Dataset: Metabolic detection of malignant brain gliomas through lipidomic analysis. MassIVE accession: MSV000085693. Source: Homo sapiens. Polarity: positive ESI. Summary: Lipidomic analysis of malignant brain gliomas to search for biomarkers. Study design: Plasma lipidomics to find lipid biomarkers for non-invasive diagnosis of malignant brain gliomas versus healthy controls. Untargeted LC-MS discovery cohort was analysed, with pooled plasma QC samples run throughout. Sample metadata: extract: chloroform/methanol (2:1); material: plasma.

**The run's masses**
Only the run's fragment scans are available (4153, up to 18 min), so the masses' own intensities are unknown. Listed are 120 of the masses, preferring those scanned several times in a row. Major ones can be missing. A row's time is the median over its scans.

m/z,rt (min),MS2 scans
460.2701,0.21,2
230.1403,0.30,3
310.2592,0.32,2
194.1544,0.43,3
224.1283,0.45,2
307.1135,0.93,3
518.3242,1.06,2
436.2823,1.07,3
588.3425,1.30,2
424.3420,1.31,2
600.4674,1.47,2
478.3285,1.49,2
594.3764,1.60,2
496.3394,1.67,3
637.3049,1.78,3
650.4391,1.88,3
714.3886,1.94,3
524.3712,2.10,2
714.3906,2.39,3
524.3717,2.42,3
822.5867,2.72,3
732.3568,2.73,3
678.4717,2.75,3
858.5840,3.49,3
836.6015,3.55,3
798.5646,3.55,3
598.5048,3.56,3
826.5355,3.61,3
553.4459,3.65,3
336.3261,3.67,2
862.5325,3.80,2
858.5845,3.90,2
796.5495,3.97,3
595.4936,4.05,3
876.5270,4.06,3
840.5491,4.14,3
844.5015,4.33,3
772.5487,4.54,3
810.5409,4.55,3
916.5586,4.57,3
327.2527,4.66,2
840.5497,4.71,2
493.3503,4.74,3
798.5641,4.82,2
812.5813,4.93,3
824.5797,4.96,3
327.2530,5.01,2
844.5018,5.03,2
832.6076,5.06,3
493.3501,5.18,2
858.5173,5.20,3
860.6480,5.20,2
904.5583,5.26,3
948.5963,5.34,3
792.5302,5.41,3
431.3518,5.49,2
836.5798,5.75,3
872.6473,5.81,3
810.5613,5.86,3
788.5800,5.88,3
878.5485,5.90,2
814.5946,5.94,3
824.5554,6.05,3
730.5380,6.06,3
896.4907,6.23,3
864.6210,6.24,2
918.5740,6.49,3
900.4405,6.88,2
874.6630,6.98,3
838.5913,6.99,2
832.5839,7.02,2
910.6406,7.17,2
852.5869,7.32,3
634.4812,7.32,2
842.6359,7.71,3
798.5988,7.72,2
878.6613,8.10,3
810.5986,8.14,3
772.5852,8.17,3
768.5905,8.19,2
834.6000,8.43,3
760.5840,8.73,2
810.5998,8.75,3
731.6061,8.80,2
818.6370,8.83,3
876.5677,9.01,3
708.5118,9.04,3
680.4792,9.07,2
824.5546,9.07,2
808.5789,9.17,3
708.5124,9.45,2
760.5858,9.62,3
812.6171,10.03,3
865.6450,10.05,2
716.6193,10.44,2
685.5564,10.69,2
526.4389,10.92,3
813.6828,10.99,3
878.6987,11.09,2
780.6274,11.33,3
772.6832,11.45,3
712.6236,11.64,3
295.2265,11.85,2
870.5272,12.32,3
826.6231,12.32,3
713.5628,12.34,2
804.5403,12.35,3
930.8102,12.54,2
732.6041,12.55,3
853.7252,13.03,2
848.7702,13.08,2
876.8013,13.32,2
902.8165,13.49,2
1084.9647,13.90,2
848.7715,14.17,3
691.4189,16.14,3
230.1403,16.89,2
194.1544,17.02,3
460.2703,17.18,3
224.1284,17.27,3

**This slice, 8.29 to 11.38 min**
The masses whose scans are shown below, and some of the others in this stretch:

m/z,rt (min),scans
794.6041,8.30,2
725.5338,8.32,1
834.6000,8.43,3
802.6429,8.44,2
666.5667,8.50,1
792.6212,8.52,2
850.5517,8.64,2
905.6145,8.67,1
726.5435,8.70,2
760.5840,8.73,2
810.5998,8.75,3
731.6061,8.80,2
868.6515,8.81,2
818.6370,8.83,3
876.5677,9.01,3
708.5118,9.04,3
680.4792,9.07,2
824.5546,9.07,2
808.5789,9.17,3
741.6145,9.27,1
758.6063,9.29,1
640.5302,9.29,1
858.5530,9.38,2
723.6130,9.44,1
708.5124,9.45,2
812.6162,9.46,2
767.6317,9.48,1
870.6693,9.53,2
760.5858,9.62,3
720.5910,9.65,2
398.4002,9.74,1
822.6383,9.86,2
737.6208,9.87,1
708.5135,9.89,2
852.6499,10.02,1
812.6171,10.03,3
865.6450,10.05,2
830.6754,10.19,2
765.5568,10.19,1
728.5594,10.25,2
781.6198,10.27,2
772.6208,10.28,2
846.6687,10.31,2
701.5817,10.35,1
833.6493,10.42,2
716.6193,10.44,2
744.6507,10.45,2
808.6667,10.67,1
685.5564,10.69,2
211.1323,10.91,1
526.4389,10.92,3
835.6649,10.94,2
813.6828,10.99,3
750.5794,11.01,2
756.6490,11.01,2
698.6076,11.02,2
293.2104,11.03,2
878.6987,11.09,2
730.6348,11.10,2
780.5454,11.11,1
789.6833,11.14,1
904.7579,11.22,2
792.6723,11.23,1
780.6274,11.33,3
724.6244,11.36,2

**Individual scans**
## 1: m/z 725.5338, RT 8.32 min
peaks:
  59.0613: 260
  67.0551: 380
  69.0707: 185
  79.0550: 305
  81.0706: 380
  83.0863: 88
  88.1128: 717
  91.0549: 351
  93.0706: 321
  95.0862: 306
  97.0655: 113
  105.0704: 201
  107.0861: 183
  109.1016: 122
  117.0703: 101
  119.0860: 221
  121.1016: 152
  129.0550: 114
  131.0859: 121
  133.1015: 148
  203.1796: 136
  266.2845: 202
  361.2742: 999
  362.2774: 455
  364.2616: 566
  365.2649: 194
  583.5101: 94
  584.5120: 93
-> Tentative composition C41H75NO7P+. The selected precursor is its M+1 isotope peak.

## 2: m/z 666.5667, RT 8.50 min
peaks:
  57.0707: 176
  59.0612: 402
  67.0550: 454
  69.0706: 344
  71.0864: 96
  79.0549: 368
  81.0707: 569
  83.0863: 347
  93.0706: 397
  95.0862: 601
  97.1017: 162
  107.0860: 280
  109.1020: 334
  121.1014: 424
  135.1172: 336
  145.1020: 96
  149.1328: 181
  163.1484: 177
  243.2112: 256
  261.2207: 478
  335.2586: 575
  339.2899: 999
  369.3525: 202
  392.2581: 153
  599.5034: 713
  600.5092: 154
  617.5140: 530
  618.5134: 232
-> Composition C40H76NO6+; not identified further. Likely class: Glycerolipids.
Peak assignments:
  57.0707 C4H9+
  67.0550 C5H7+
  69.0706 C5H9+
  71.0864 C5H11+
  79.0549 C6H7+
  81.0707 C6H9+
  83.0863 C6H11+
  93.0706 C7H9+
  95.0862 C7H11+
  97.1017 C7H13+
  107.0860 C8H11+
  109.1020 C8H13+
  121.1014 C9H13+
  135.1172 C10H15+
  145.1020 C11H13+
  149.1328 C11H17+
  163.1484 C12H19+
  243.2112 C18H27+
  261.2207 C18H29O+
  335.2586 C21H35O3+
  339.2899 C21H39O3+
  599.5034 C39H67O4+
  617.5140 C39H69O5+
  618.5134 C38H68NO5+

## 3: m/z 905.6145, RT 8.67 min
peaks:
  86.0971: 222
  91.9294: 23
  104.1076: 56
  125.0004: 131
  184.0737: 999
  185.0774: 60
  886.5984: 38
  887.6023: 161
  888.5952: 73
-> Tentative composition C51H87NO10P+. The selected precursor is its M+1 isotope peak.

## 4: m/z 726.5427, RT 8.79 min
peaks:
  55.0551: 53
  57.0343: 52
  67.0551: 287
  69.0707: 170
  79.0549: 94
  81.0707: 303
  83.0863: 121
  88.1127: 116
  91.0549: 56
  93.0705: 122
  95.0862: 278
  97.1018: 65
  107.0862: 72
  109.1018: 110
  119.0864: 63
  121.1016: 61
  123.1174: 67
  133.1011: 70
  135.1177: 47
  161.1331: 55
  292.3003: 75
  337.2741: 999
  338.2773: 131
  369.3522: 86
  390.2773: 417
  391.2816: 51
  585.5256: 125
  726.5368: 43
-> [M+H]+ of PE O-36:4, C41H76NO7P.
Peak assignments:
  55.0551 C4H7+
  57.0343 C3H5O+
  67.0551 C5H7+
  69.0707 C5H9+
  79.0549 C6H7+
  81.0707 C6H9+
  83.0863 C6H11+
  88.1127 C5H14N+
  91.0549 C7H7+
  93.0705 C7H9+
  95.0862 C7H11+
  97.1018 C7H13+
  107.0862 C8H11+
  109.1018 C8H13+
  119.0864 C9H11+
  121.1016 C9H13+
  123.1174 C9H15+
  133.1011 C10H13+
  135.1177 C10H15+
  161.1331 C12H17+
  292.3003 C20H38N+
  337.2741 C21H37O3+
  369.3522 C27H45+
  390.2773 C20H41NO4P+
  585.5256 C39H69O3+

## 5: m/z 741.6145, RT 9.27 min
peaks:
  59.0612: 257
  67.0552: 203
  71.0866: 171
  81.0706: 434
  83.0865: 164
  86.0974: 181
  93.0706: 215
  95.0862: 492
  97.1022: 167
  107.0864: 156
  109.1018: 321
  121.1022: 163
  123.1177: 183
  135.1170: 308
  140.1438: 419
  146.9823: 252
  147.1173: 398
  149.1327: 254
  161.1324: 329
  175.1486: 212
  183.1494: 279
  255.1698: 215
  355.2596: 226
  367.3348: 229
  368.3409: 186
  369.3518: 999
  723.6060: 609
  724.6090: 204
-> Losses from the precursor: H2O to 723.6060. By mass alone: 161.1324 C12H17+, 149.1327 C11H17+, 147.1173 C11H15+, 140.1438 C9H18N+, 135.1170 C10H15+, 123.1177 C9H15+, 121.1022 C9H13+, 109.1018 C8H13+, 107.0864 C8H11+, 97.1022 C7H13+, 95.0862 C7H11+, 93.0706 C7H9+, 86.0974 C5H12N+, 83.0865 C6H11+, 81.0706 C6H9+, 71.0866 C5H11+, 67.0552 C5H7+, 59.0612 C2H7N2+. Tentative formulas, best first: C46H81N2O5+, score 0.37.

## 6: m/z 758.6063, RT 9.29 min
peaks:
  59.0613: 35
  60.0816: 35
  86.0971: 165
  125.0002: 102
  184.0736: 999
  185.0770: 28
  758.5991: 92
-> Composition C43H85NO7P+; not identified further. Likely class: Glycerophospholipids.
Peak assignments:
  86.0971 C5H12N+
  125.0002 C2H6O4P+

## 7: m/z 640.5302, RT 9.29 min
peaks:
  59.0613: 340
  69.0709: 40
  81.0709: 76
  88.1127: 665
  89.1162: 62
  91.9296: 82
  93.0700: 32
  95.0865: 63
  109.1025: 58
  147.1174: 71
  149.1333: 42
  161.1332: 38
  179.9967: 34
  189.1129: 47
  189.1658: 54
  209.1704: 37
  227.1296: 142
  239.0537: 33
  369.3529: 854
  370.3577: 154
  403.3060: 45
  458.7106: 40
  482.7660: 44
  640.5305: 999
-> Composition C41H70NO4+; not identified further. Likely class: Steroids and steroid derivatives.
Peak assignments:
  69.0709 C5H9+
  81.0709 C6H9+
  95.0865 C7H11+
  109.1025 C8H13+
  147.1174 C11H15+
  149.1333 C11H17+
  161.1332 C12H17+
  189.1129 C9H17O4+
  189.1658 C14H21+
  227.1296 C12H19O4+
  369.3529 C27H45+
  640.5305 precursor

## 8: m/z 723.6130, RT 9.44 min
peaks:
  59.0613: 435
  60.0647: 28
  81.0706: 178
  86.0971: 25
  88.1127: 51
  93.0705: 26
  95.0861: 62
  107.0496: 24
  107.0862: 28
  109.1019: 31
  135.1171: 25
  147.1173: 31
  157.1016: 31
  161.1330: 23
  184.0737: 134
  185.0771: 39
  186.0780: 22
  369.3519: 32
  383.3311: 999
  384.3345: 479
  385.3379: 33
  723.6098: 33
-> By mass alone: 95.0861 C7H11+, 88.1127 C5H14N+, 81.0706 C6H9+, 59.0613 C2H7N2+.

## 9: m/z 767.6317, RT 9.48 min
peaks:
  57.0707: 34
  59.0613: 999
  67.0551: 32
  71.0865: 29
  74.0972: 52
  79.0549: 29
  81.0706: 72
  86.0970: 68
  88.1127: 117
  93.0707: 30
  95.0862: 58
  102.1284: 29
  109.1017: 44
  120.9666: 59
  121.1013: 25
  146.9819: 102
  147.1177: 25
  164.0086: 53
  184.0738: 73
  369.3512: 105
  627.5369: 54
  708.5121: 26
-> By mass alone: 95.0862 C7H11+, 88.1127 C5H14N+, 86.0970 C5H12N+, 81.0706 C6H9+, 74.0972 C4H12N+, 59.0613 C2H7N2+.

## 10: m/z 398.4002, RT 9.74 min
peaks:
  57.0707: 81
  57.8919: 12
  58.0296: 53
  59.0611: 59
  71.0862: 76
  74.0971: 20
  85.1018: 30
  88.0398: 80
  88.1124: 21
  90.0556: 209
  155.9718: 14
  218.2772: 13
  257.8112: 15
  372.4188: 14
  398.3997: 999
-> Likely formula C25H51NO2 ([M+H]+, ion C25H52NO2+).
Peak assignments:
  57.0707 C4H9+
  58.0296 C2H4NO+
  71.0862 C5H11+
  74.0971 C4H12N+
  85.1018 C6H13+
  88.0398 C3H6NO2+
  88.1124 C5H14N+
  90.0556 C3H8NO2+
  398.3997 precursor

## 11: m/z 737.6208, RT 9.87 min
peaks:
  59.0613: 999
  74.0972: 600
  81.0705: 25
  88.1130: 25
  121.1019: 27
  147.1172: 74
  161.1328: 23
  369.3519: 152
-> By mass alone: 147.1172 C11H15+, 74.0972 C4H12N+, 59.0613 C2H7N2+.

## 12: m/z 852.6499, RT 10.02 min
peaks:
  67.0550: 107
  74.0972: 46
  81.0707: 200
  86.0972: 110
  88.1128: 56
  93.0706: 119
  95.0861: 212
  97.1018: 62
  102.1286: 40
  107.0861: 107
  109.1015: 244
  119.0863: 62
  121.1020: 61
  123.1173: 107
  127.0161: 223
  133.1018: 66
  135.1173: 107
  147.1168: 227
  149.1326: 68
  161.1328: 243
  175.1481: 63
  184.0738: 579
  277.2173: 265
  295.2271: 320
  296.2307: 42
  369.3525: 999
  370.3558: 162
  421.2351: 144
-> Level 4: C49H91NO8P+.
Peak assignments:
  67.0550 C5H7+
  74.0972 C4H12N+
  81.0707 C6H9+
  86.0972 C5H12N+
  88.1128 C5H14N+
  93.0706 C7H9+
  95.0861 C7H11+
  97.1018 C7H13+
  107.0861 C8H11+
  109.1015 C8H13+
  119.0863 C9H11+
  121.1020 C9H13+
  123.1173 C9H15+
  127.0161 C2H8O4P+
  133.1018 C10H13+
  135.1173 C10H15+
  147.1168 C11H15+
  149.1326 C11H17+
  161.1328 C12H17+
  175.1481 C13H19+
  277.2173 C18H29O2+
  295.2271 C18H31O3+
  369.3525 C27H45+
  421.2351 C20H38O7P+

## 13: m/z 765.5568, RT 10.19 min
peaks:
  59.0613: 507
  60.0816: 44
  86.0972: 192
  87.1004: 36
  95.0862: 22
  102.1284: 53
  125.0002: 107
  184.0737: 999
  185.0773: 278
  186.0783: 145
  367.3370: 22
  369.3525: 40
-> By mass alone: 102.1284 C6H16N+, 86.0972 C5H12N+, 59.0613 C2H7N2+.

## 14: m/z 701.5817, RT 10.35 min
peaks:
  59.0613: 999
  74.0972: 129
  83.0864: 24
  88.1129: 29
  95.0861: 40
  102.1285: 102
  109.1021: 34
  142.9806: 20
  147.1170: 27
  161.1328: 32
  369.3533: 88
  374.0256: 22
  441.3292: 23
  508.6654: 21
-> Tentative composition C43H77N2O5+. Another ion of the same compound would help confirm this.
Peak assignments:
  59.0613 C2H7N2+
  74.0972 C4H12N+
  95.0861 C7H11+
  102.1285 C6H16N+
  369.3533 C27H45+

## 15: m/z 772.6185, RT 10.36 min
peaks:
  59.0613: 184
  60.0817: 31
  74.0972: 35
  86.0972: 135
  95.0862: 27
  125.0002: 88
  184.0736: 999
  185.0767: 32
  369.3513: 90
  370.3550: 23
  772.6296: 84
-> Level 3: PC O-36:2 | C44H86NO7P | [M+H]+.
Peak assignments:
  86.0972 C5H12N+
  125.0002 C2H6O4P+
  369.3513 C27H45+
  772.6296 precursor

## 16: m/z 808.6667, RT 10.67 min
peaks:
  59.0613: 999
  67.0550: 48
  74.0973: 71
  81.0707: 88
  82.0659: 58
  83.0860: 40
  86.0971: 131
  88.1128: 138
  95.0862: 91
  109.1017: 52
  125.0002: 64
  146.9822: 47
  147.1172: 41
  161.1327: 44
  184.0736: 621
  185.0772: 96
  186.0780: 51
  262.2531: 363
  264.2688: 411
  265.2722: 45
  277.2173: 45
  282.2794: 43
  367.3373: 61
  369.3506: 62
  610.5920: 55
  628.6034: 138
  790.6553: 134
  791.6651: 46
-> hexosylceramide; HexCer 42:3;O2; C48H89NO8; [M+H]+. Only the total of carbons and double bonds is known.
Peak assignments:
  67.0550 C5H7+
  74.0973 C4H12N+
  81.0707 C6H9+
  82.0659 C5H8N+
  83.0860 C6H11+
  88.1128 C5H14N+
  95.0862 C7H11+
  109.1017 C8H13+
  147.1172 C11H15+
  161.1327 C12H17+
  262.2531 C18H32N+
  264.2688 C18H34N+
  277.2173 C18H29O2+
  282.2794 C18H36NO+
  367.3373 C27H43+
  628.6034 C42H78NO2+
  790.6553 C48H88NO7+ (H2O lost)

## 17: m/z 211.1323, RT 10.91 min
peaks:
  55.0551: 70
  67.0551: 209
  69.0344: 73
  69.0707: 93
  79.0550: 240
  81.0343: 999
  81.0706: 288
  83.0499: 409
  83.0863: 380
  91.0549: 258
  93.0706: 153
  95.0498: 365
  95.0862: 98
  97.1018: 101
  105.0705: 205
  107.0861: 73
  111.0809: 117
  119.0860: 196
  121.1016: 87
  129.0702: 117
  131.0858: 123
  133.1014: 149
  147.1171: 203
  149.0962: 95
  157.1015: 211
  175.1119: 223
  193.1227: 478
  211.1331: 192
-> Composition C12H19O3+; not identified further.
Peak assignments:
  55.0551 C4H7+
  67.0551 C5H7+
  69.0344 C4H5O+
  69.0707 C5H9+
  79.0550 C6H7+
  81.0343 C5H5O+
  81.0706 C6H9+
  83.0499 C5H7O+
  83.0863 C6H11+
  91.0549 C7H7+
  93.0706 C7H9+
  95.0498 C6H7O+
  95.0862 C7H11+
  97.1018 C7H13+
  105.0705 C8H9+
  107.0861 C8H11+
  111.0809 C7H11O+
  119.0860 C9H11+ (C3H8O3 lost)
  121.1016 C9H13+ (C3H6O3 lost)
  129.0702 C10H9+
  131.0858 C10H11+
  133.1014 C10H13+ (C2H6O3 lost)
  147.1171 C11H15+ (CH2O2 + H2O lost)
  149.0962 C10H13O+ (C2H6O2 lost)
  157.1015 C12H13+ (3 H2O lost)
  175.1119 C12H15O+ (2 H2O lost)
  193.1227 C12H17O2+ (H2O lost)
  211.1331 precursor

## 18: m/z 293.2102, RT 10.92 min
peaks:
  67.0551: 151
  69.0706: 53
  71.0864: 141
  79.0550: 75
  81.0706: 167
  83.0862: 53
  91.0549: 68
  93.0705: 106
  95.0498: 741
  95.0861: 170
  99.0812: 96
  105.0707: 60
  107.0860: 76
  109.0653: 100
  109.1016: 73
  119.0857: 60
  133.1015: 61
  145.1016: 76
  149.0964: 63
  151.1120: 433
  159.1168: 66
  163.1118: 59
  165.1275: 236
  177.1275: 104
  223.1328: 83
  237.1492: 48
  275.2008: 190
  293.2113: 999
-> Composition C18H29O3+; not identified further.
Peak assignments:
  67.0551 C5H7+
  69.0706 C5H9+
  71.0864 C5H11+
  79.0550 C6H7+
  81.0706 C6H9+
  83.0862 C6H11+
  91.0549 C7H7+
  93.0705 C7H9+
  95.0498 C6H7O+
  95.0861 C7H11+
  99.0812 C6H11O+
  105.0707 C8H9+
  107.0860 C8H11+
  109.0653 C7H9O+
  109.1016 C8H13+
  119.0857 C9H11+
  133.1015 C10H13+
  145.1016 C11H13+
  149.0964 C10H13O+
  151.1120 C10H15O+
  159.1168 C12H15+
  163.1118 C11H15O+
  165.1275 C11H17O+
  177.1275 C12H17O+
  223.1328 C13H19O3+ (C5H10 lost)
  237.1492 C14H21O3+ (C4H8 lost)
  275.2008 C18H27O2+ (H2O lost)
  293.2113 precursor

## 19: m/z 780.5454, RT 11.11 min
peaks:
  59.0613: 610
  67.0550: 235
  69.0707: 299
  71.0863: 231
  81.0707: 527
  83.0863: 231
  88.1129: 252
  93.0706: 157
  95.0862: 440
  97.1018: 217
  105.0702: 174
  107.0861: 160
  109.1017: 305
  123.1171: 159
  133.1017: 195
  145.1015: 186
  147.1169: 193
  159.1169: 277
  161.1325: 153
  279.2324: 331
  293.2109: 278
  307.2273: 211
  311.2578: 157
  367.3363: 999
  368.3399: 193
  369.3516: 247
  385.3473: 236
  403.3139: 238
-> By mass alone: 161.1325 C12H17+, 159.1169 C12H15+, 147.1169 C11H15+, 145.1015 C11H13+, 133.1017 C10H13+, 123.1171 C9H15+, 109.1017 C8H13+, 107.0861 C8H11+, 105.0702 C8H9+, 97.1018 C7H13+, 95.0862 C7H11+, 93.0706 C7H9+, 88.1129 C5H14N+, 83.0863 C6H11+, 81.0707 C6H9+, 71.0863 C5H11+, 69.0707 C5H9+, 67.0550 C5H7+, 59.0613 C2H7N2+.

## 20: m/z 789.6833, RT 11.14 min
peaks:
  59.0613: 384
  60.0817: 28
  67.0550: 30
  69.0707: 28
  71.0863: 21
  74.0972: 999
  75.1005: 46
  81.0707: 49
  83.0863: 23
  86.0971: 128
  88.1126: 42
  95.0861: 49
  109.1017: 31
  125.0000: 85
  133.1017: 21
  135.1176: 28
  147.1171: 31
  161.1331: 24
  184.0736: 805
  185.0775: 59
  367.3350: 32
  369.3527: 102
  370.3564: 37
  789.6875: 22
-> Level 3: SM 40:0;O2 | C45H93N2O6P | [M+H]+.
Peak assignments:
  59.0613 C2H7N2+
  74.0972 C4H12N+
  81.0707 C6H9+
  86.0971 C5H12N+
  88.1126 C5H14N+
  95.0861 C7H11+
  125.0000 C2H6O4P+
  369.3527 C27H45+
  789.6875 precursor

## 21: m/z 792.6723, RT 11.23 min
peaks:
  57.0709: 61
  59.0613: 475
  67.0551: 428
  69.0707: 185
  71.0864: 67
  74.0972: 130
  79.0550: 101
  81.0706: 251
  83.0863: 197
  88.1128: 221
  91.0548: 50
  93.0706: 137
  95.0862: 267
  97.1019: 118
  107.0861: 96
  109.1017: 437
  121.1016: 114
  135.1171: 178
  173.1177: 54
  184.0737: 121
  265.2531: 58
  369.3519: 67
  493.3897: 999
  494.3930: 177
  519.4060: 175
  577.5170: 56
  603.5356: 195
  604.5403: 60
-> Composition C48H90NO7+; not identified further. Likely class: Glycerolipids.
Peak assignments:
  57.0709 C4H9+
  67.0551 C5H7+
  69.0707 C5H9+
  71.0864 C5H11+
  79.0550 C6H7+
  81.0706 C6H9+
  83.0863 C6H11+
  91.0548 C7H7+
  93.0706 C7H9+
  95.0862 C7H11+
  97.1019 C7H13+
  107.0861 C8H11+
  109.1017 C8H13+
  121.1016 C9H13+
  135.1171 C10H15+
  173.1177 C9H17O3+
  265.2531 C18H33O+
  369.3519 C27H45+
  493.3897 C30H53O5+
  519.4060 C32H55O5+
  603.5356 C39H71O4+

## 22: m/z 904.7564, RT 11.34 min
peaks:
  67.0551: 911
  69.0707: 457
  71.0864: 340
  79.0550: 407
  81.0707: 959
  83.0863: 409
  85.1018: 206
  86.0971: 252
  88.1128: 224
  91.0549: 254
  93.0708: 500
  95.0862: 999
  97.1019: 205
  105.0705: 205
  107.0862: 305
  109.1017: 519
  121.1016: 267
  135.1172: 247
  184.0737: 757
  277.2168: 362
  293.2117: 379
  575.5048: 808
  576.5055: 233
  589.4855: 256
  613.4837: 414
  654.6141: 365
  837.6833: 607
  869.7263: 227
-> Losses from the precursor: H2O + NH3 to 869.7263. By mass alone: 135.1172 C10H15+, 121.1016 C9H13+, 109.1017 C8H13+, 107.0862 C8H11+, 105.0705 C8H9+, 97.1019 C7H13+, 95.0862 C7H11+, 93.0708 C7H9+, 91.0549 C7H7+, 88.1128 C5H14N+, 86.0971 C5H12N+, 85.1018 C6H13+, 83.0863 C6H11+, 81.0707 C6H9+, 79.0550 C6H7+, 71.0864 C5H11+, 69.0707 C5H9+, 67.0551 C5H7+.

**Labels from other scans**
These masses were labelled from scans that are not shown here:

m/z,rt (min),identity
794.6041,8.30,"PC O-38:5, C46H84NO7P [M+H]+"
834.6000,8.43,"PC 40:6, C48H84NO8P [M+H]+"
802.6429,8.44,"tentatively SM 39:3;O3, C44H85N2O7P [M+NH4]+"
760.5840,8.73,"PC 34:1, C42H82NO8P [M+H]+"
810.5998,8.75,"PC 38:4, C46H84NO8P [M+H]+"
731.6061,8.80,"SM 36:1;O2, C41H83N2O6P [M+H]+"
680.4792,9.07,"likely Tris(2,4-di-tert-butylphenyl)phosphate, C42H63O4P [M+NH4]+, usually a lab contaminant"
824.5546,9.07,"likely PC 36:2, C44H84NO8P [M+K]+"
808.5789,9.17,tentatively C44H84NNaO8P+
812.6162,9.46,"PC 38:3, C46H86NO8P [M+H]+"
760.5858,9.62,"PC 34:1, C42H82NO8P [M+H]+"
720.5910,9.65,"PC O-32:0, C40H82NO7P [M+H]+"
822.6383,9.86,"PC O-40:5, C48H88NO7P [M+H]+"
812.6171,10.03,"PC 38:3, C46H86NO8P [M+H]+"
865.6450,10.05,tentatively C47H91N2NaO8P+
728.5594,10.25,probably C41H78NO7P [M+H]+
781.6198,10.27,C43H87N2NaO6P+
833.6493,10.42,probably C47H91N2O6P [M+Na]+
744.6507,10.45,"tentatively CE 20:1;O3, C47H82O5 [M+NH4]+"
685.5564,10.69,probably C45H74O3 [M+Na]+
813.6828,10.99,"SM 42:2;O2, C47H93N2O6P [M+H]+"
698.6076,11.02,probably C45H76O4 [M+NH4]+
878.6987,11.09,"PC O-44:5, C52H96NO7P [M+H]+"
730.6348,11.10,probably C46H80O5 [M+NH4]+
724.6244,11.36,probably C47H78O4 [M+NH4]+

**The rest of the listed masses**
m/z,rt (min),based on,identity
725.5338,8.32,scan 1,perhaps an isotope peak of C41H75NO7P+
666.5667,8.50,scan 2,C40H76NO6+
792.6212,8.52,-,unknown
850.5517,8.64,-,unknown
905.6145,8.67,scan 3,perhaps an isotope peak of C51H87NO10P+
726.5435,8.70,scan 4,"PE O-36:4, C41H76NO7P [M+H]+"
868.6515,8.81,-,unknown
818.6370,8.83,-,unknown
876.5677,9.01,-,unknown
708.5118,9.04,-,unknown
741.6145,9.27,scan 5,unknown
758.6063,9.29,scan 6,C43H85NO7P+
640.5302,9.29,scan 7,C41H70NO4+
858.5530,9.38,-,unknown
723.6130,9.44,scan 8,unknown
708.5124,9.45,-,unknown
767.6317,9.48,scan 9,unknown
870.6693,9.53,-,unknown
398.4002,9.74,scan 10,probably C25H51NO2 [M+H]+
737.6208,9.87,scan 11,unknown
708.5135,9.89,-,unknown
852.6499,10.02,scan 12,C49H91NO8P+
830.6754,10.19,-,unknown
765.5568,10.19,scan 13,unknown
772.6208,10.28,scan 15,"PC O-36:2, C44H86NO7P [M+H]+"
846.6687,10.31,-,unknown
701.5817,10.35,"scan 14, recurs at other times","tentatively C43H77N2O5+ (perhaps background, or a peak's tail)"
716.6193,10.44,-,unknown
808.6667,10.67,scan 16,"HexCer 42:3;O2, C48H89NO8 [M+H]+"
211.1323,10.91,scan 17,C12H19O3+
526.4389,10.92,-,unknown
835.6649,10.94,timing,probably [M+Na]+ of the molecule that gives 813.6828 (SM 42:2;O2)
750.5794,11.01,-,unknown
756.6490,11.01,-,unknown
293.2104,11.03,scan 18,C18H29O3+
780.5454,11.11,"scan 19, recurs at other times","unknown (perhaps background, or a peak's tail)"
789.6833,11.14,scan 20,"SM 40:0;O2, C45H93N2O6P [M+H]+"
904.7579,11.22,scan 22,unknown
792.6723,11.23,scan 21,C48H90NO7+
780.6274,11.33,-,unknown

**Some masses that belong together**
- At 10.99 min, 2 masses probably come from one molecule, SM 42:2;O2 (C47H93N2O6P): 813.6828 [M+H]+ and 835.6649 [M+Na]+.